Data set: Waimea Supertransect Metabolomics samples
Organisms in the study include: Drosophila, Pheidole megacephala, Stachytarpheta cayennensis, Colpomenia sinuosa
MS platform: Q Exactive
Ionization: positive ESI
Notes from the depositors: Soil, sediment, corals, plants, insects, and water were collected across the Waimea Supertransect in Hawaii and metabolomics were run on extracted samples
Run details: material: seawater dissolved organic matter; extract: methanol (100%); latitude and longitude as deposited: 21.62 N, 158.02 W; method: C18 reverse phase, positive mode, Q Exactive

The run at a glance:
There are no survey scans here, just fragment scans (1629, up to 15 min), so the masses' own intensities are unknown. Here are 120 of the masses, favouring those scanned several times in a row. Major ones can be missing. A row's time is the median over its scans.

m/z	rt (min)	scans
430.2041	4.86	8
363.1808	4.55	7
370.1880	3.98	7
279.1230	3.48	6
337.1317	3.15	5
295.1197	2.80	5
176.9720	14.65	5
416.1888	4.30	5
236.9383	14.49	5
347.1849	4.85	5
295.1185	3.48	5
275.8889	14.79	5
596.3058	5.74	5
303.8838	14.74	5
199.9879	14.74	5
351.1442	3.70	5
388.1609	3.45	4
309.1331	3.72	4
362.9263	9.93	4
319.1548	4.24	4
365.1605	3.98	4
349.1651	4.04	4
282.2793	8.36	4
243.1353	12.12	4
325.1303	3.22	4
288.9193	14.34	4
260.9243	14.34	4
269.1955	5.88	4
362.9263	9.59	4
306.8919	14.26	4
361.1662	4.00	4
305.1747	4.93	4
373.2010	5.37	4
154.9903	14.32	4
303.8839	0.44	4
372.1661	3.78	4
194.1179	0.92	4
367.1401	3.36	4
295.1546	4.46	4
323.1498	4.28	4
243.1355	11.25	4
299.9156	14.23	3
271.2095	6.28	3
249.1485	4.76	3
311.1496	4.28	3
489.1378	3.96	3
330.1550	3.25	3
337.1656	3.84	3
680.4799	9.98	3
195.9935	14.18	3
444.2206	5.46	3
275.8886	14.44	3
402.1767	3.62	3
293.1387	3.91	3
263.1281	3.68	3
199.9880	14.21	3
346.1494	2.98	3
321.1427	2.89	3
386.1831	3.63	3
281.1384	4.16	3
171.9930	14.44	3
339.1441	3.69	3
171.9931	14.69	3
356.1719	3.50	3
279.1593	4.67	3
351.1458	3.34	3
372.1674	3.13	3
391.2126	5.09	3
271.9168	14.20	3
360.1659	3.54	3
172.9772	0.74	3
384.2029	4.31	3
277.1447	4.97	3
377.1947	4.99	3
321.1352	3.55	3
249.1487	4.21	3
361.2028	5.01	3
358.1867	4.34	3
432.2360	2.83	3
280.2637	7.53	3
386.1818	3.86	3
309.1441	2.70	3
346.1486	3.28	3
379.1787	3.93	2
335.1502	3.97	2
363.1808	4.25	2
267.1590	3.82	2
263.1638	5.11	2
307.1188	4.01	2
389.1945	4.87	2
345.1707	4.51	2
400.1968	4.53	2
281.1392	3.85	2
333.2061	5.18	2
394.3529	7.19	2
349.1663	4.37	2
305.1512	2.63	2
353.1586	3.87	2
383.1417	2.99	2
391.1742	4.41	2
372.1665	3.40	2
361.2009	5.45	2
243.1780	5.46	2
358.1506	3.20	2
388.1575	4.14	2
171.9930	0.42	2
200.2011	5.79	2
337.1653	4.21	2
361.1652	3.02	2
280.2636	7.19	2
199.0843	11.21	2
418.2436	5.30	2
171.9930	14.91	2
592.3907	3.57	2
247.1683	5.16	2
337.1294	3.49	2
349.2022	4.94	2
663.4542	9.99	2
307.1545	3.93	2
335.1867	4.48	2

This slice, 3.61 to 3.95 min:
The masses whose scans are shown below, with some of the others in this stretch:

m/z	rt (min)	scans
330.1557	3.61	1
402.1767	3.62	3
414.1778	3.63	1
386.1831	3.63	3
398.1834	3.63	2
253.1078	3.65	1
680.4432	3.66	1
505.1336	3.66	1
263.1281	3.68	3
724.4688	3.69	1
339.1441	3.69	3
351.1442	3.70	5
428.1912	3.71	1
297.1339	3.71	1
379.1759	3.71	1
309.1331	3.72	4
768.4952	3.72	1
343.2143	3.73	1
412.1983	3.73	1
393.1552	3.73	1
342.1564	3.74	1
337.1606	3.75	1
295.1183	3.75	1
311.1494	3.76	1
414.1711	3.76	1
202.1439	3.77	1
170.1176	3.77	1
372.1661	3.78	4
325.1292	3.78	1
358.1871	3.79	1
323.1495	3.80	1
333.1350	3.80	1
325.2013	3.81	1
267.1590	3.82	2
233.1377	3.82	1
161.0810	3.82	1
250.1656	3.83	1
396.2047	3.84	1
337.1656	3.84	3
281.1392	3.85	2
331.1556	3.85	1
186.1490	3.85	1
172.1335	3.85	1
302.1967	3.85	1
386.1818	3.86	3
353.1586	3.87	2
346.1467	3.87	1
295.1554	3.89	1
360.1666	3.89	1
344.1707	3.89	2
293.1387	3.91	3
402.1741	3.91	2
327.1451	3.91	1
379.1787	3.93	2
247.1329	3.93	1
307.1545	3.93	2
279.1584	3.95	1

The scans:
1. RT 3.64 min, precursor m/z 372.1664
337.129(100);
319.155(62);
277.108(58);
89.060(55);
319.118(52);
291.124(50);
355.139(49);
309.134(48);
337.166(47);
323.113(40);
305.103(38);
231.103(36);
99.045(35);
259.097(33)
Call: Likely formula C17H22O8 ([M+NH4]+, ion C17H26NO8+).
Peak assignments: m/z 89.060 C4H9O2+; m/z 99.045 C5H7O2+; m/z 231.103 C14H15O3+; m/z 259.097 C15H15O4+; m/z 277.108 C15H17O5+; m/z 291.124 C16H19O5+; m/z 305.103 C16H17O6+; m/z 309.134 C16H21O6+ (CH5NO2 lost); m/z 319.118 C17H19O6+ (2 H2O + NH3 lost); m/z 323.113 C16H19O7+; m/z 337.129 C17H21O7+ (H2O + NH3 lost); m/z 355.139 C17H23O8+ (NH3 lost)

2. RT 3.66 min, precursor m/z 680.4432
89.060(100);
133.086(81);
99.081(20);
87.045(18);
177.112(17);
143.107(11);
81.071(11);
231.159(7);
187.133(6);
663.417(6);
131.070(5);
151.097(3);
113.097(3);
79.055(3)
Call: [M+NH4]+ of C30H62O15; a weak lead is OCCOCCOCCOCCOCCOCCOCCCCOCCOCCOCCOCCOCCOCCOCCO or something close to it. Class: Organooxygen compounds.
Peak assignments: m/z 81.071 C6H9+; m/z 87.045 C4H7O2+; m/z 89.060 C4H9O2+; m/z 99.081 C6H11O+; m/z 131.070 C6H11O3+; m/z 133.086 C6H13O3+; m/z 143.107 C8H15O2+; m/z 177.112 C8H17O4+; m/z 187.133 C10H19O3+; m/z 231.159 C12H23O4+; m/z 663.417 C30H63O15+ (NH3 lost)

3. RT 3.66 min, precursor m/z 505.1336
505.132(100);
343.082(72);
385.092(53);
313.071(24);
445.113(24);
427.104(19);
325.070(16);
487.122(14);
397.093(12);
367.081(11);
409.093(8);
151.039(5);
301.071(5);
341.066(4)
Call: Neutral losses: C2H4O2 to 445.113, C6H10O5 to 343.082, C6H12O6 to 325.070. Candidate ion formulas, none certain: C17H30O15P+, score 0.38; C18H26N4O11P+, score 0.10; C22H26NaO12+, score 0.08. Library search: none. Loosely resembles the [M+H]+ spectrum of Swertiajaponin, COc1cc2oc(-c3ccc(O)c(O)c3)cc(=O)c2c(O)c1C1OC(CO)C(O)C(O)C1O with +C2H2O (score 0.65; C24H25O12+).

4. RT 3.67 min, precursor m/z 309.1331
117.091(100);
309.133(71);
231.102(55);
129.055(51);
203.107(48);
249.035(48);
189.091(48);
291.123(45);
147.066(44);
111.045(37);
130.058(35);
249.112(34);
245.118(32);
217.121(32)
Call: The ion is C16H21O6+.
Peak assignments: m/z 111.045 C6H7O2+ (C10H14O4 lost); m/z 117.091 C6H13O2+ (C10H8O4 lost); m/z 129.055 C6H9O3+ (C10H12O3 lost); m/z 147.066 C6H11O4+ (C10H10O2 lost); m/z 189.091 C12H13O2+ (C4H8O4 lost); m/z 203.107 C13H15O2+ (C3H6O4 lost); m/z 231.102 C14H15O3+ (C2H6O3 lost); m/z 245.118 C15H17O3+ (CH2O2 + H2O lost); m/z 249.112 C14H17O4+ (C2H4O2 lost); m/z 291.123 C16H19O5+ (H2O lost); m/z 309.133 precursor

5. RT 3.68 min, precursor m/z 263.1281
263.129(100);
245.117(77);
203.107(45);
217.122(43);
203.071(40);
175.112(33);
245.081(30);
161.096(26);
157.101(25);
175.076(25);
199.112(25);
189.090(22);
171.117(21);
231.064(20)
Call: The ion is C15H19O4+.
Peak assignments: m/z 157.101 C12H13+ (C3H6O4 lost); m/z 161.096 C11H13O+ (C4H6O3 lost); m/z 171.117 C13H15+ (C2H4O4 lost); m/z 175.076 C11H11O2+ (C4H8O2 lost); m/z 175.112 C12H15O+ (C3H4O3 lost); m/z 199.112 C14H15O+ (CH2O2 + H2O lost); m/z 203.071 C12H11O3+ (C3H8O lost); m/z 203.107 C13H15O2+ (C2H4O2 lost); m/z 245.117 C15H17O3+ (H2O lost); m/z 263.129 precursor

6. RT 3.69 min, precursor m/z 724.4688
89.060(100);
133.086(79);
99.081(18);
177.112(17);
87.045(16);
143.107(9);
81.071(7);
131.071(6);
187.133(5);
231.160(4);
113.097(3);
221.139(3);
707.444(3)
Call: Likely formula C32H66O16 ([M+NH4]+, ion C32H70NO16+). Class: Organooxygen compounds.
Peak assignments: m/z 81.071 C6H9+; m/z 87.045 C4H7O2+; m/z 89.060 C4H9O2+; m/z 99.081 C6H11O+; m/z 131.071 C6H11O3+; m/z 133.086 C6H13O3+; m/z 143.107 C8H15O2+; m/z 177.112 C8H17O4+; m/z 187.133 C10H19O3+

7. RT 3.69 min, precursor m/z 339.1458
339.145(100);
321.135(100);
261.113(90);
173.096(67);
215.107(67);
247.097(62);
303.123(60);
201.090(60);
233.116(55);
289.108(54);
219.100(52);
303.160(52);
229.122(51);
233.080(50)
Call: Likely formula C17H22O7 ([M+H]+, ion C17H23O7+).
Peak assignments: m/z 173.096 C12H13O+ (C5H10O6 lost); m/z 215.107 C14H15O2+ (C3H8O5 lost); m/z 229.122 C15H17O2+ (C2H6O5 lost); m/z 247.097 C14H15O4+ (C3H8O3 lost); m/z 261.113 C15H17O4+ (C2H6O3 lost); m/z 289.108 C16H17O5+; m/z 303.123 C17H19O5+ (2 H2O lost); m/z 321.135 C17H21O6+ (H2O lost); m/z 339.145 precursor

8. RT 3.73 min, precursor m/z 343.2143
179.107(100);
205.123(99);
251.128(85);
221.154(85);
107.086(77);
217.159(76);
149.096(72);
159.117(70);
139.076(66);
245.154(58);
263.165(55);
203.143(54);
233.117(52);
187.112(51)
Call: Likely formula C18H30O6 ([M+H]+, ion C18H31O6+).
Peak assignments: m/z 107.086 C8H11+; m/z 139.076 C8H11O2+; m/z 149.096 C10H13O+ (C8H18O5 lost); m/z 159.117 C12H15+; m/z 179.107 C11H15O2+ (C7H16O4 lost); m/z 187.112 C13H15O+; m/z 217.159 C15H21O+; m/z 221.154 C14H21O2+ (C4H10O4 lost); m/z 245.154 C16H21O2+; m/z 263.165 C16H23O3+

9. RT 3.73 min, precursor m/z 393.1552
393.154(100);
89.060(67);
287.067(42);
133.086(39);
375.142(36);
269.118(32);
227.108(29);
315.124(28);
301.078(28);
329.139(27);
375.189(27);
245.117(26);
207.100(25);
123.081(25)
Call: Ion formula probably C20H25O8+.
Peak assignments: m/z 89.060 C4H9O2+; m/z 123.081 C8H11O+; m/z 133.086 C6H13O3+; m/z 227.108 C15H15O2+ (C5H10O6 lost); m/z 245.117 C15H17O3+ (C5H8O5 lost); m/z 269.118 C17H17O3+ (C3H8O5 lost); m/z 315.124 C18H19O5+ (C2H6O3 lost); m/z 329.139 C19H21O5+ (CH2O2 + H2O lost); m/z 393.154 precursor

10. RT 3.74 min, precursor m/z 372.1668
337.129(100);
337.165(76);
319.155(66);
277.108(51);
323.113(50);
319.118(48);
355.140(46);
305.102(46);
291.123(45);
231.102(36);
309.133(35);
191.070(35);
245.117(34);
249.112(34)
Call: The ion is C17H26NO8+.
Peak assignments: m/z 191.070 C11H11O3+ (C6H15NO5 lost); m/z 231.102 C14H15O3+; m/z 245.117 C15H17O3+; m/z 249.112 C14H17O4+ (C3H9NO4 lost); m/z 277.108 C15H17O5+; m/z 291.123 C16H19O5+; m/z 305.102 C16H17O6+; m/z 309.133 C16H21O6+ (CH5NO2 lost); m/z 319.118 C17H19O6+ (2 H2O + NH3 lost); m/z 323.113 C16H19O7+; m/z 337.129 C17H21O7+ (H2O + NH3 lost); m/z 355.140 C17H23O8+ (NH3 lost)

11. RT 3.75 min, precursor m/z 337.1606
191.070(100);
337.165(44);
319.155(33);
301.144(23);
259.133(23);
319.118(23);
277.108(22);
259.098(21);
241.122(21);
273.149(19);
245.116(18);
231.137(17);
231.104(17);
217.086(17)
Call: Formula: undetermined. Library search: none.

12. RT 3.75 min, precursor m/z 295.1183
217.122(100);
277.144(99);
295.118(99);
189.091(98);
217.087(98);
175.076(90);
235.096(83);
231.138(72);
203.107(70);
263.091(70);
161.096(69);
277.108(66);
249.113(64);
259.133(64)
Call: The ion is C15H19O6+.
Peak assignments: m/z 161.096 C11H13O+ (C4H6O5 lost); m/z 175.076 C11H11O2+ (C4H8O4 lost); m/z 189.091 C12H13O2+ (C3H6O4 lost); m/z 203.107 C13H15O2+ (C2H4O4 lost); m/z 217.087 C13H13O3+ (C2H6O3 lost); m/z 217.122 C14H17O2+ (CH2O4 lost); m/z 235.096 C13H15O4+ (C2H4O2 lost); m/z 249.113 C14H17O4+ (CH2O2 lost); m/z 277.108 C15H17O5+ (H2O lost); m/z 295.118 precursor

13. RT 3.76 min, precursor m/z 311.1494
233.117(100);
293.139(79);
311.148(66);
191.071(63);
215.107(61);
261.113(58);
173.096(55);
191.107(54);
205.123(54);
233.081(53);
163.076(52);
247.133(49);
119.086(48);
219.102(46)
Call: Likely formula C16H22O6 ([M+H]+, ion C16H23O6+).
Peak assignments: m/z 119.086 C9H11+ (C7H12O6 lost); m/z 163.076 C10H11O2+ (C6H12O4 lost); m/z 173.096 C12H13O+ (C4H10O5 lost); m/z 191.071 C11H11O3+ (C5H12O3 lost); m/z 191.107 C12H15O2+ (C4H8O4 lost); m/z 205.123 C13H17O2+ (C3H6O4 lost); m/z 215.107 C14H15O2+; m/z 219.102 C13H15O3+ (C3H8O3 lost); m/z 233.081 C13H13O4+; m/z 233.117 C14H17O3+ (C2H6O3 lost); m/z 247.133 C15H19O3+ (CH2O2 + H2O lost); m/z 261.113 C15H17O4+; m/z 293.139 C16H21O5+ (H2O lost); m/z 311.148 precursor

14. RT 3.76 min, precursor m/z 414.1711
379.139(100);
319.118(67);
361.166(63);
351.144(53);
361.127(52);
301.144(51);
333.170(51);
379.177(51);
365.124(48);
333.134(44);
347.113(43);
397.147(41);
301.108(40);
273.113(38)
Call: Reads as metal adduct ion.

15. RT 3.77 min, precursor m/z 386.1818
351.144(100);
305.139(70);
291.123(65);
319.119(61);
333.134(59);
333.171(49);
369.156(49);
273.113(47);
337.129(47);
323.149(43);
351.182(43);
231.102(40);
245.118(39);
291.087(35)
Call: Likely formula C18H24O8 ([M+NH4]+, ion C18H28NO8+).
Peak assignments: m/z 245.118 C15H17O3+; m/z 273.113 C16H17O4+; m/z 291.087 C15H15O6+; m/z 291.123 C16H19O5+; m/z 305.139 C17H21O5+; m/z 319.119 C17H19O6+; m/z 323.149 C17H23O6+ (CH5NO2 lost); m/z 333.134 C18H21O6+ (2 H2O + NH3 lost); m/z 337.129 C17H21O7+; m/z 351.144 C18H23O7+ (H2O + NH3 lost); m/z 369.156 C18H25O8+ (NH3 lost)

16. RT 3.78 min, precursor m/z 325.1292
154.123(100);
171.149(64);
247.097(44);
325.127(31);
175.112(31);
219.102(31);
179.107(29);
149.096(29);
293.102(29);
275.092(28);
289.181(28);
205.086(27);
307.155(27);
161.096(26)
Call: Ion formula probably C16H21O7+. A better scan would help confirm this.
Peak assignments: m/z 149.096 C10H13O+ (C6H8O6 lost); m/z 161.096 C11H13O+ (C5H8O6 lost); m/z 175.112 C12H15O+ (C4H6O6 lost); m/z 179.107 C11H15O2+ (C5H6O5 lost); m/z 205.086 C12H13O3+ (C4H8O4 lost); m/z 219.102 C13H15O3+ (C3H6O4 lost); m/z 247.097 C14H15O4+ (C2H6O3 lost); m/z 275.092 C15H15O5+; m/z 293.102 C15H17O6+ (CH4O lost); m/z 325.127 precursor

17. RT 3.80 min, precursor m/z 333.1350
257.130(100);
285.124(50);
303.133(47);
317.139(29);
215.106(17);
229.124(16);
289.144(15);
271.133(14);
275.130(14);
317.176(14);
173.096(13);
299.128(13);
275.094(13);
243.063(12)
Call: Formula: undetermined. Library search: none.

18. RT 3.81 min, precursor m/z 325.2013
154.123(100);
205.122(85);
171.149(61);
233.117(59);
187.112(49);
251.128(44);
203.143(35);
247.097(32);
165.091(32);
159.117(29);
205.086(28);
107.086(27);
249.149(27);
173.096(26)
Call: Reads as calcium adduct ion (CaC12H33N2O5+).

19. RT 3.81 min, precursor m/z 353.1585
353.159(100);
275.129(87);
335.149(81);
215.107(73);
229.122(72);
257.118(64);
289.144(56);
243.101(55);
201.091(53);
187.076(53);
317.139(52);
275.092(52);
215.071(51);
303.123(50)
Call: Likely formula C18H24O7 ([M+H]+, ion C18H25O7+).
Peak assignments: m/z 187.076 C12H11O2+ (C6H14O5 lost); m/z 215.107 C14H15O2+ (C4H10O5 lost); m/z 229.122 C15H17O2+ (C3H8O5 lost); m/z 257.118 C16H17O3+; m/z 275.092 C15H15O5+; m/z 275.129 C16H19O4+ (C2H6O3 lost); m/z 289.144 C17H21O4+ (CH2O2 + H2O lost); m/z 303.123 C17H19O5+; m/z 317.139 C18H21O5+ (2 H2O lost); m/z 335.149 C18H23O6+ (H2O lost); m/z 353.159 precursor

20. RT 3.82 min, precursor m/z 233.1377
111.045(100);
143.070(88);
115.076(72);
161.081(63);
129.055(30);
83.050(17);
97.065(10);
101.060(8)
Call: Likely formula C11H20O5 ([M+H]+, ion C11H21O5+).
Candidates for C11H20O5 [M+H]+, with the chance of each: 6-O-(4-hydroxybutyl) 1-O-methyl hexanedioate, COC(=O)CCCCC(=O)OCCCCO, p=26%; 7-(4-hydroxybutoxy)-7-oxoheptanoic acid, O=C(O)CCCCCC(=O)OCCCCO, p=16%; neopentyl glycol adipate, CC(C)(CO)COC(=O)CCCCC(=O)O, p=3%; other, p=55%
Peak assignments: m/z 83.050 C5H7O+ (C6H14O4 lost); m/z 97.065 C6H9O+ (C5H12O4 lost); m/z 101.060 C5H9O2+ (C6H12O3 lost); m/z 111.045 C6H7O2+; m/z 115.076 C6H11O2+ (C5H10O3 lost); m/z 129.055 C6H9O3+ (C5H12O2 lost); m/z 143.070 C7H11O3+ (C4H10O2 lost); m/z 161.081 C7H13O4+ (C4H8O lost)

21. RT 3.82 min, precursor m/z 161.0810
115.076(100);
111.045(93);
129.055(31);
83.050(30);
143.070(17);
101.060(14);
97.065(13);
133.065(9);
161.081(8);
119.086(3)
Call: The ion is C7H13O4+. May be an in-source fragment.
Peak assignments: m/z 83.050 C5H7O+ (C2H6O3 lost); m/z 97.065 C6H9O+ (CH2O2 + H2O lost); m/z 101.060 C5H9O2+ (C2H4O2 lost); m/z 111.045 C6H7O2+; m/z 115.076 C6H11O2+ (CH2O2 lost); m/z 129.055 C6H9O3+ (CH4O lost); m/z 143.070 C7H11O3+ (H2O lost); m/z 161.081 precursor

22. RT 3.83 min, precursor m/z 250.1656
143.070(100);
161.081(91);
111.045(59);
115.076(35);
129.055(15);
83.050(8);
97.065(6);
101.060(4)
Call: Likely formula C11H20O5 ([M+NH4]+, ion C11H24NO5+).
Candidates for C11H20O5 [M+NH4]+, with the chance of each: 7-(4-hydroxybutoxy)-7-oxoheptanoic acid, O=C(O)CCCCCC(=O)OCCCCO, p=11%; 6-O-(4-hydroxybutyl) 1-O-methyl hexanedioate, COC(=O)CCCCC(=O)OCCCCO, p=8%; other, p=81%
Peak assignments: m/z 83.050 C5H7O+; m/z 97.065 C6H9O+; m/z 111.045 C6H7O2+; m/z 115.076 C6H11O2+ (C5H13NO3 lost); m/z 129.055 C6H9O3+; m/z 161.081 C7H13O4+ (C4H11NO lost)

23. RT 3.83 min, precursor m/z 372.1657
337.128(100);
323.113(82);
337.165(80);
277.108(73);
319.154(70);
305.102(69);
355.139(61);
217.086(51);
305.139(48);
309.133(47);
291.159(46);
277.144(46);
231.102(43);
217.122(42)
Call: Likely formula C17H22O8 ([M+NH4]+, ion C17H26NO8+).
Peak assignments: m/z 217.122 C14H17O2+ (C3H9NO6 lost); m/z 231.102 C14H15O3+; m/z 277.108 C15H17O5+; m/z 277.144 C16H21O4+ (CH5NO4 lost); m/z 305.102 C16H17O6+; m/z 309.133 C16H21O6+ (CH5NO2 lost); m/z 323.113 C16H19O7+; m/z 337.128 C17H21O7+ (H2O + NH3 lost); m/z 355.139 C17H23O8+ (NH3 lost)

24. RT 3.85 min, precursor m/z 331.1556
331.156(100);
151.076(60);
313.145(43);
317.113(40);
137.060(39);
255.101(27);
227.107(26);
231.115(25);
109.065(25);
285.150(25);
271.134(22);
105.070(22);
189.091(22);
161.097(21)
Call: Likely formula C19H22O5 ([M+H]+, ion C19H23O5+).
Peak assignments: m/z 105.070 C8H9+; m/z 109.065 C7H9O+; m/z 137.060 C8H9O2+ (C11H14O3 lost); m/z 151.076 C9H11O2+ (C10H12O3 lost); m/z 161.097 C11H13O+ (C8H10O4 lost); m/z 189.091 C12H13O2+ (C7H10O3 lost); m/z 227.107 C15H15O2+ (C4H8O3 lost); m/z 271.134 C17H19O3+ (C2H4O2 lost); m/z 285.150 C18H21O3+ (CH2O2 lost); m/z 313.145 C19H21O4+ (H2O lost); m/z 331.156 precursor

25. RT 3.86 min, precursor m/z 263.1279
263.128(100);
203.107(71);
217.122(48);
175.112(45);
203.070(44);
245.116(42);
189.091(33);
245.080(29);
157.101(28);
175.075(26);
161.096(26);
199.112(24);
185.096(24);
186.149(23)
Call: The ion is C15H19O4+.
Peak assignments: m/z 157.101 C12H13+ (C3H6O4 lost); m/z 161.096 C11H13O+ (C4H6O3 lost); m/z 175.075 C11H11O2+ (C4H8O2 lost); m/z 175.112 C12H15O+ (C3H4O3 lost); m/z 185.096 C13H13O+ (C2H6O3 lost); m/z 189.091 C12H13O2+ (C3H6O2 lost); m/z 199.112 C14H15O+ (CH2O2 + H2O lost); m/z 203.070 C12H11O3+ (C3H8O lost); m/z 203.107 C13H15O2+ (C2H4O2 lost); m/z 217.122 C14H17O2+ (CH2O2 lost); m/z 263.128 precursor

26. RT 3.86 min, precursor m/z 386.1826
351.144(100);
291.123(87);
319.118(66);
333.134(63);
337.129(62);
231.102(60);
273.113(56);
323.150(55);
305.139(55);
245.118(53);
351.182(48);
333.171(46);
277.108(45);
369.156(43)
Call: Likely formula C18H24O8 ([M+NH4]+, ion C18H28NO8+).
Peak assignments: m/z 245.118 C15H17O3+; m/z 273.113 C16H17O4+; m/z 277.108 C15H17O5+; m/z 291.123 C16H19O5+; m/z 305.139 C17H21O5+; m/z 319.118 C17H19O6+; m/z 323.150 C17H23O6+ (CH5NO2 lost); m/z 333.134 C18H21O6+ (2 H2O + NH3 lost); m/z 337.129 C17H21O7+; m/z 351.144 C18H23O7+ (H2O + NH3 lost); m/z 369.156 C18H25O8+ (NH3 lost)

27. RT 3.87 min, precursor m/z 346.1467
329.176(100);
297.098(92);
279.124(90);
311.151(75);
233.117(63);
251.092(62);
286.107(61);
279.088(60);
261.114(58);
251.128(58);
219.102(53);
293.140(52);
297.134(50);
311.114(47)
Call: Formula: undetermined. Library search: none.

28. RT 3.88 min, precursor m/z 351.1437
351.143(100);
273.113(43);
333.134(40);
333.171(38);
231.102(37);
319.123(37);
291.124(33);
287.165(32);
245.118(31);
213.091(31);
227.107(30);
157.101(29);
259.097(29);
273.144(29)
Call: Likely formula C18H22O7 ([M+H]+, ion C18H23O7+).
Peak assignments: m/z 157.101 C12H13+ (C6H10O7 lost); m/z 213.091 C14H13O2+ (C4H10O5 lost); m/z 227.107 C15H15O2+ (C3H8O5 lost); m/z 231.102 C14H15O3+ (C4H8O4 lost); m/z 245.118 C15H17O3+ (C3H6O4 lost); m/z 259.097 C15H15O4+ (C3H8O3 lost); m/z 273.113 C16H17O4+ (C2H6O3 lost); m/z 291.124 C16H19O5+ (C2H4O2 lost); m/z 333.134 C18H21O6+ (H2O lost); m/z 351.143 precursor

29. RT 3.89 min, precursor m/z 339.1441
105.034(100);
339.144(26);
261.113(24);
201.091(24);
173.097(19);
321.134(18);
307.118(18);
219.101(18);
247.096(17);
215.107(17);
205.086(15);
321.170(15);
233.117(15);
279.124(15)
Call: Likely formula C17H22O7 ([M+H]+, ion C17H23O7+).
Peak assignments: m/z 105.034 C7H5O+; m/z 173.097 C12H13O+ (C5H10O6 lost); m/z 201.091 C13H13O2+ (C4H10O5 lost); m/z 205.086 C12H13O3+ (C5H10O4 lost); m/z 215.107 C14H15O2+ (C3H8O5 lost); m/z 219.101 C13H15O3+ (C4H8O4 lost); m/z 233.117 C14H17O3+ (C3H6O4 lost); m/z 261.113 C15H17O4+ (C2H6O3 lost); m/z 279.124 C15H19O5+ (C2H4O2 lost); m/z 307.118 C16H19O6+ (CH4O lost); m/z 321.134 C17H21O6+ (H2O lost); m/z 339.144 precursor

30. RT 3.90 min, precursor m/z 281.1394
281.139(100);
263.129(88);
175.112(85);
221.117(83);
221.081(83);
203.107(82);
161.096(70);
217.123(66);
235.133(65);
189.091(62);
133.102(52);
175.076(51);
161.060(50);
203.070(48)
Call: The ion is C15H21O5+.
Peak assignments: m/z 133.102 C10H13+ (C5H8O5 lost); m/z 161.060 C10H9O2+ (C5H12O3 lost); m/z 161.096 C11H13O+ (C4H8O4 lost); m/z 175.076 C11H11O2+ (C4H10O3 lost); m/z 175.112 C12H15O+ (C3H6O4 lost); m/z 189.091 C12H13O2+ (C3H8O3 lost); m/z 203.070 C12H11O3+; m/z 203.107 C13H15O2+ (C2H6O3 lost); m/z 217.123 C14H17O2+ (CH2O2 + H2O lost); m/z 221.081 C12H13O4+ (C3H8O lost); m/z 221.117 C13H17O3+ (C2H4O2 lost); m/z 235.133 C14H19O3+ (CH2O2 lost); m/z 263.129 C15H19O4+ (H2O lost); m/z 281.139 precursor

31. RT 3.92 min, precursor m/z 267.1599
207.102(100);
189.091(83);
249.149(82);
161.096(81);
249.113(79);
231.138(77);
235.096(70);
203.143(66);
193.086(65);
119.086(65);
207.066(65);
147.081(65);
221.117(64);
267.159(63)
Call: The ion is C15H23O4+.
Peak assignments: m/z 119.086 C9H11+ (C6H12O4 lost); m/z 147.081 C10H11O+ (C5H12O3 lost); m/z 161.096 C11H13O+ (C4H10O3 lost); m/z 189.091 C12H13O2+; m/z 193.086 C11H13O3+ (C4H10O lost); m/z 203.143 C14H19O+ (CH2O2 + H2O lost); m/z 207.102 C12H15O3+ (C3H8O lost); m/z 221.117 C13H17O3+ (C2H6O lost); m/z 231.138 C15H19O2+ (2 H2O lost); m/z 249.149 C15H21O3+ (H2O lost); m/z 267.159 precursor

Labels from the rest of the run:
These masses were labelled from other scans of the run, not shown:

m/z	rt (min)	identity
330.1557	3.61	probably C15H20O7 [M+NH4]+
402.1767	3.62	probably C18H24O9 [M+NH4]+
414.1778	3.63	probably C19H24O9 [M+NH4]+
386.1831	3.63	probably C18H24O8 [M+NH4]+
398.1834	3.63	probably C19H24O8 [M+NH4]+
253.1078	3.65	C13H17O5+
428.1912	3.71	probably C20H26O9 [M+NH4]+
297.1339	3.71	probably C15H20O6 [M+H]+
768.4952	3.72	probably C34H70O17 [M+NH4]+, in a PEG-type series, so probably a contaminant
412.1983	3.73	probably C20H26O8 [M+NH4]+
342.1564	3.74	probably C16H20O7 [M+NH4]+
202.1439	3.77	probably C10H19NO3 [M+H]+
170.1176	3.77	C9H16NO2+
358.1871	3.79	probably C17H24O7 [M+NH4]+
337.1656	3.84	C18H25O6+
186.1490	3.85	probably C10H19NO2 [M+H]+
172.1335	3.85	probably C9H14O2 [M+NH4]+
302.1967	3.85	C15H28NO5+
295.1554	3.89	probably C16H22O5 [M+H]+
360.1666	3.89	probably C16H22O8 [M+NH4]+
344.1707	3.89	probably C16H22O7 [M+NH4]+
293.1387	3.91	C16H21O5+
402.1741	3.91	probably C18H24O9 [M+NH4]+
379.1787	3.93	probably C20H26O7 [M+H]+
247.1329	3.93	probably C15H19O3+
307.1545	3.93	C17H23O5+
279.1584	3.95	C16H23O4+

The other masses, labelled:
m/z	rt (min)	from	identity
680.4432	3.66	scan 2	tentatively OCCOCCOCCOCCOCCOCCOCCCCOCCOCCOCCOCCOCCOCCOCCO or an isomer, C30H62O15 [M+NH4]+, usually a lab contaminant
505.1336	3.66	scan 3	unknown
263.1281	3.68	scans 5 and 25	C15H19O4+
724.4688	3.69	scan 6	probably C32H66O16 [M+NH4]+, in a PEG-type series, so probably a contaminant
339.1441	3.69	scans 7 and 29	probably C17H22O7 [M+H]+
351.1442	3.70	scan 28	probably C18H22O7 [M+H]+
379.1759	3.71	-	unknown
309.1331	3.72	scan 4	C16H21O6+
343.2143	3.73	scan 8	probably C18H30O6 [M+H]+
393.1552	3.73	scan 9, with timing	probably [M+H-H2O]+ of the molecule that gives 428.1912 (C20H26O9)
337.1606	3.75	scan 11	unknown
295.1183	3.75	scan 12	C15H19O6+
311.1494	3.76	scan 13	probably C16H22O6 [M+H]+
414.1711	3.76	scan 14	probably a metal adduct ion
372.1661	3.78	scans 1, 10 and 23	probably C17H22O8 [M+NH4]+
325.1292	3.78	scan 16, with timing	probably [M+H]+ of the molecule that gives 342.1564 (C16H20O7)
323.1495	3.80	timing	probably [M+H-H2O]+ of the molecule that gives 358.1871 (C17H24O7)
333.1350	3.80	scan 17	unknown
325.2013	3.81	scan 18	probably a calcium adduct ion
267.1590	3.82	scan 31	C15H23O4+
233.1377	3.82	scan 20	probably C11H20O5 [M+H]+
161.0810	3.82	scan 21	C7H13O4+
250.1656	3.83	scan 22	probably C11H20O5 [M+NH4]+
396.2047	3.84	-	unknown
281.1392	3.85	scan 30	C15H21O5+
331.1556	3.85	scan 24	probably C19H22O5 [M+H]+
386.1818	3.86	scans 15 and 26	probably C18H24O8 [M+NH4]+
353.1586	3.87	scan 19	probably C18H24O7 [M+H]+
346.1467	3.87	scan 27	unknown
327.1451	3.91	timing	probably [M+H]+ of the molecule that gives 344.1707 (C16H22O7)

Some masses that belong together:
- At 3.71 min, 2 masses probably come from one molecule, C20H26O9: 428.1912 [M+NH4]+ and 393.1552 [M+H-H2O]+.
- At 3.74 min, 2 masses probably come from one molecule, C16H20O7: 342.1564 [M+NH4]+ and 325.1292 [M+H]+.
- At 3.79 min, 2 masses probably come from one molecule, C17H24O7: 358.1871 [M+NH4]+ and 323.1495 [M+H-H2O]+.
- At 3.89 min, 2 masses probably come from one molecule, C16H22O7: 344.1707 [M+NH4]+ and 327.1451 [M+H]+.